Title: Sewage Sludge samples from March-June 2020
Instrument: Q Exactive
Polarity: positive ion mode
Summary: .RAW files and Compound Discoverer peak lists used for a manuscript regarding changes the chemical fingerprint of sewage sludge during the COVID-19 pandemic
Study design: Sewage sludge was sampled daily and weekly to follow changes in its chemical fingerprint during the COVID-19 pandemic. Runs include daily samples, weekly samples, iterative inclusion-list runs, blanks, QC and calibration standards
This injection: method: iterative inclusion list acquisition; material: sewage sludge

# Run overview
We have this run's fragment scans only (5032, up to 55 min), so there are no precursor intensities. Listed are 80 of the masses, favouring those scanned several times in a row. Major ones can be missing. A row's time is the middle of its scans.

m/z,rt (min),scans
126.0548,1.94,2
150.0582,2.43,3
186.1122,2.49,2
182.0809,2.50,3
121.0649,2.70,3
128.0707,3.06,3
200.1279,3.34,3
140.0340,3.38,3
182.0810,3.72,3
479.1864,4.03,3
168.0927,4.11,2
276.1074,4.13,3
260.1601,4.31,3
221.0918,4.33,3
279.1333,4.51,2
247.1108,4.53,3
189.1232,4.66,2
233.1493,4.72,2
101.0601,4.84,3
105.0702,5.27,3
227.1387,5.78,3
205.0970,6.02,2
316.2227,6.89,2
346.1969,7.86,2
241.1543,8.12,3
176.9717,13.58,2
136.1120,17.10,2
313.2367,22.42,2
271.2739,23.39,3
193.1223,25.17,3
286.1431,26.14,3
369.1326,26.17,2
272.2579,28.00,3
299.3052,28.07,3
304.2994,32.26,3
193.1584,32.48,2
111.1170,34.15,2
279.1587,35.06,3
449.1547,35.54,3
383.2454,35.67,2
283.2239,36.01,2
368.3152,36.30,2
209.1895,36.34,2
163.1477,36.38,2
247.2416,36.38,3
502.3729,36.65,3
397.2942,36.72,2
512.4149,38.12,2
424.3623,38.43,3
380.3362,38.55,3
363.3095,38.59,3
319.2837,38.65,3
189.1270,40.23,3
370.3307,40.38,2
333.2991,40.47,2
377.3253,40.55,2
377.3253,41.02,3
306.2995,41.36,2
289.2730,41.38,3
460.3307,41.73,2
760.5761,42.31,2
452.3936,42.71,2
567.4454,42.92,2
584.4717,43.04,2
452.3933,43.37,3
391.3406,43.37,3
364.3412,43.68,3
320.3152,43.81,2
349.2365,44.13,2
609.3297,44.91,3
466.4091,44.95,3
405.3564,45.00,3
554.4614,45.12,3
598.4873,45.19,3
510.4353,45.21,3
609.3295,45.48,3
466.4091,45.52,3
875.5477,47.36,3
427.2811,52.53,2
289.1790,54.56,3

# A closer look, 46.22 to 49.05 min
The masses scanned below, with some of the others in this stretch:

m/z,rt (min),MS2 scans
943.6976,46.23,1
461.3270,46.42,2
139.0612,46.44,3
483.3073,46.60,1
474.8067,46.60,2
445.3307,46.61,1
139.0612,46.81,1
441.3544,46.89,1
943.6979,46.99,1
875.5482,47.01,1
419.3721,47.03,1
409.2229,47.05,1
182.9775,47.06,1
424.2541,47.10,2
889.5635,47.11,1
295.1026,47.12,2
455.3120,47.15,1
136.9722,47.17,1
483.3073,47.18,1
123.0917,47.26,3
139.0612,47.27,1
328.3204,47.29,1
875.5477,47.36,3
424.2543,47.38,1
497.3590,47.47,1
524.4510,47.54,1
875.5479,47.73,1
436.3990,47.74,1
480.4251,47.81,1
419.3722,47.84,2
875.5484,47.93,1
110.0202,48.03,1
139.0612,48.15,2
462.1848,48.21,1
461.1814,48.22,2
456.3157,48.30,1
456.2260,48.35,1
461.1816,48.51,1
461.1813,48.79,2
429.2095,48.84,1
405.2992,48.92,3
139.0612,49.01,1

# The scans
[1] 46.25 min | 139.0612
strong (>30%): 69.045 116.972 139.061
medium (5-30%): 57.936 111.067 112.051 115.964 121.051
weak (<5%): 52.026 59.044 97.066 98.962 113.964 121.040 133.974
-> Mass differences fit CO to 111.067. By mass alone: 121.051 C5H5N4+, 112.051 C4H6N3O+, 111.067 C4H7N4+.

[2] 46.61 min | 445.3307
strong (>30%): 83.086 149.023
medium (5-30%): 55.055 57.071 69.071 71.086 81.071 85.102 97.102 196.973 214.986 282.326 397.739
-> C28H45O4+; most likely C28H44O4 as [M+H]+. No structure assigned.
Annotated peaks: 55.055 C4H7+ | 57.071 C4H9+ | 69.071 C5H9+ | 71.086 C5H11+ | 81.071 C6H9+ | 83.086 C6H11+ | 85.102 C6H13+ | 97.102 C7H13+ | 149.023 C8H5O3+

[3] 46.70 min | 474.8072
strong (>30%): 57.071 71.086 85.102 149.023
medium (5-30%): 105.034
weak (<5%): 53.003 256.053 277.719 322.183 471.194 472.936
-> By mass alone: 149.023 C8H5O3+, 85.102 C6H13+. Commonly read as 149.023 (phthalate), though other structures fit.

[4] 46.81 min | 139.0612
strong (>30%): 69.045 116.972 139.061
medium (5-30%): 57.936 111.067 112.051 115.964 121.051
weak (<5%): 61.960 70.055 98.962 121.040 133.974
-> Mass differences fit CO to 111.067. By mass alone: 121.051 C5H5N4+, 112.051 C4H6N3O+, 111.067 C4H7N4+.

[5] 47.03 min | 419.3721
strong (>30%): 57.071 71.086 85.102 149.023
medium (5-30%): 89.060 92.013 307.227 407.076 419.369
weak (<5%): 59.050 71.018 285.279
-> Best ion formula, uncertain: C24H51O5+.
Ranked candidates for C24H50O5 [M+H]+: 2-[2-[2-(2-hexadecoxyethoxy)ethoxy]ethoxy]ethanol, CCCCCCCCCCCCCCCCOCCOCCOCCOCCO, p=31% | none of these, p=69%
Annotated peaks: 57.071 C4H9+ | 59.050 C3H7O+ | 71.086 C5H11+ | 85.102 C6H13+ | 285.279 C18H37O2+

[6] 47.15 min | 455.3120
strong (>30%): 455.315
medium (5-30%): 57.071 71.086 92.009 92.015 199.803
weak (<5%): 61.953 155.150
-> Composition C27H44NaO4+; not identified further. This ion alone may not settle the call.

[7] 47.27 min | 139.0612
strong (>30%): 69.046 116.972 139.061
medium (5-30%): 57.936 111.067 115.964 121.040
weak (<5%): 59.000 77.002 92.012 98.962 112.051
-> Mass differences fit CO to 111.067. By mass alone: 111.067 C4H7N4+.

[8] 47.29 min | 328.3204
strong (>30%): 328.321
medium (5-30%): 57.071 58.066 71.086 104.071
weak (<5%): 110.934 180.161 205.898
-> Likely carboxymethyl-hexadecyl-dimethylazanium, CCCCCCCCCCCCCCCC[N+](C)(C)CC(=O)[O-] or a close isomer (C20H41NO2, [M+H]+). Likely class: Carboxylic acids and derivatives.
Annotated peaks: 57.071 C4H9+ | 58.066 C3H8N+ | 71.086 C5H11+ | 104.071 C4H10NO2+ | 328.321 precursor

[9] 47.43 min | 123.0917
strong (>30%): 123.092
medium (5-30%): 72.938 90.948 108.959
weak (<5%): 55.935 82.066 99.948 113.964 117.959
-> Best ion formula, uncertain: C7H11N2+. This spectrum alone may not be enough to confirm it.

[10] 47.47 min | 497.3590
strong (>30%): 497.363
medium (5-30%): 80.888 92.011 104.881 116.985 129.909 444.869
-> Composition C30H50NaO4+; not identified further. This ion alone may not settle the call.

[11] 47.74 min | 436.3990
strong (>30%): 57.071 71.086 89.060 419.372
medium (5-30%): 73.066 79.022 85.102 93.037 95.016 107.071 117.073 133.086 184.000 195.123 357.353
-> C24H54NO5+; most likely C24H50O5 as [M+NH4]+. No structure assigned. Likely class: Organooxygen compounds.
Ranked candidates for C24H50O5 [M+NH4]+: 2-[2-[2-(2-hexadecoxyethoxy)ethoxy]ethoxy]ethanol, CCCCCCCCCCCCCCCCOCCOCCOCCOCCO, p=49% | none of these, p=51%
Annotated peaks: 57.071 C4H9+ | 71.086 C5H11+ | 73.066 C4H9O+ | 85.102 C6H13+ | 107.071 C4H11O3+ | 195.123 C8H19O5+

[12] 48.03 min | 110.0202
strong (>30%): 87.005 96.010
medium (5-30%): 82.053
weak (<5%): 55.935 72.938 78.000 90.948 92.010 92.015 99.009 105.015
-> Likely inorganic or metal-containing ion.

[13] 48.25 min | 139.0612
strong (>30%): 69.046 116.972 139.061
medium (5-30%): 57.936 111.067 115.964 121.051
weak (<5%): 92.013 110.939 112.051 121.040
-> Mass differences fit CO to 111.067. By mass alone: 121.051 C5H5N4+, 112.051 C4H6N3O+, 111.067 C4H7N4+.

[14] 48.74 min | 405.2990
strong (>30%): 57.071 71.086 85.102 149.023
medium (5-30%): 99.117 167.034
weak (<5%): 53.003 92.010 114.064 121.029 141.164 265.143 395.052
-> C25H41O4+; most likely C25H40O4 as [M+H]+. No structure assigned. Likely class: Benzene and substituted derivatives.
Ranked candidates for C25H40O4 [M+H]+: 1-O-heptyl 2-O-(8-methylnonyl) benzene-1,2-dicarboxylate, CCCCCCCOC(=O)c1ccccc1C(=O)OCCCCCCCC(C)C, p=20% | CC(C)CCCCCCCOC(=O)c1ccccc1C(=O)OCCCCC(C)C (in silico), p=10% | CC(C)CCCCCCOC(=O)c1ccccc1C(=O)OCCCCCC(C)C, p=5% | CCCCCCCCCCOC(=O)c1ccccc1C(=O)OC(C(C)C)C(C)C, p=4% | none of these, p=61%
Annotated peaks: 57.071 C4H9+ | 71.086 C5H11+ | 85.102 C6H13+ | 99.117 C7H15+ | 149.023 C8H5O3+ | 167.034 C8H7O4+

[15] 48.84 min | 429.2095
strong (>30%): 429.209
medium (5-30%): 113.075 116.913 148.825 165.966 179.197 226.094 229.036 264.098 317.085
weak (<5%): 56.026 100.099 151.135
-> Best ion formula, uncertain: C20H38NaO4S2+. This ion alone may not settle the call.

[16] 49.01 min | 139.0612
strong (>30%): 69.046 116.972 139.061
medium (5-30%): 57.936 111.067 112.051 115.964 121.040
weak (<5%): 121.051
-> Mass differences fit CO to 111.067. By mass alone: 112.051 C4H6N3O+, 111.067 C4H7N4+.

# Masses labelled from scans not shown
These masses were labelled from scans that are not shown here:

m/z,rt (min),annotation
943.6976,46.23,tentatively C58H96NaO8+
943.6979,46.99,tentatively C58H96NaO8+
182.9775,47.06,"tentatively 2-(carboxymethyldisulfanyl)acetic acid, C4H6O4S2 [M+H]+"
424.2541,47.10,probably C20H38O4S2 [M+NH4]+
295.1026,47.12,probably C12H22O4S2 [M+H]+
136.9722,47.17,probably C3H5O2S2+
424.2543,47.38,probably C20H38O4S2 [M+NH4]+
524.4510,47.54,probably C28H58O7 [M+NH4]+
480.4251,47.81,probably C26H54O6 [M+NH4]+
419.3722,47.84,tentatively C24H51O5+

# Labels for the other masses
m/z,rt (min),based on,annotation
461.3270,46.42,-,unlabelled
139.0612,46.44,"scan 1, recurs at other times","unlabelled (perhaps background, or a peak's tail)"
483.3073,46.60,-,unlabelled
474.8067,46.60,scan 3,unlabelled
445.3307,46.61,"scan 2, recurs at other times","probably C28H44O4 [M+H]+ (perhaps background, or a peak's tail)"
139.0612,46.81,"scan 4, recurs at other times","unlabelled (perhaps background, or a peak's tail)"
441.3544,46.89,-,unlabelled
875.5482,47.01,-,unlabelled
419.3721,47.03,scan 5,tentatively C24H51O5+
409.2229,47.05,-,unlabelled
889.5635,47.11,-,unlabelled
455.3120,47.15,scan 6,probably C27H44NaO4+
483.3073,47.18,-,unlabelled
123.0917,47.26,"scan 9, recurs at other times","tentatively C7H11N2+ (perhaps background, or a peak's tail)"
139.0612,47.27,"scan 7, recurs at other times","unlabelled (perhaps background, or a peak's tail)"
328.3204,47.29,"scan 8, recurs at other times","likely carboxymethyl-hexadecyl-dimethylazanium or an isomer, C20H41NO2 [M+H]+, usually a lab contaminant (perhaps background, or a peak's tail)"
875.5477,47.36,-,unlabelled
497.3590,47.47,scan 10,probably C30H50NaO4+
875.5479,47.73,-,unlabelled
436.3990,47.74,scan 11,probably C24H50O5 [M+NH4]+
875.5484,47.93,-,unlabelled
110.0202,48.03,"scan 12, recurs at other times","probably an inorganic or metal-containing ion (perhaps background, or a peak's tail)"
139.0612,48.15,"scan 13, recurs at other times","unlabelled (perhaps background, or a peak's tail)"
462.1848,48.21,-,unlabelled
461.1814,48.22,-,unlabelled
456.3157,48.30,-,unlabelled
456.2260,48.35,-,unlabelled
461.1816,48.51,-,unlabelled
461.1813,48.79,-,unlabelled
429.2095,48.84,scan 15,tentatively C20H38NaO4S2+
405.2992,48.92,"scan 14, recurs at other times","probably C25H40O4 [M+H]+ (perhaps background, or a peak's tail)"
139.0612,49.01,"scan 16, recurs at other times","unlabelled (perhaps background, or a peak's tail)"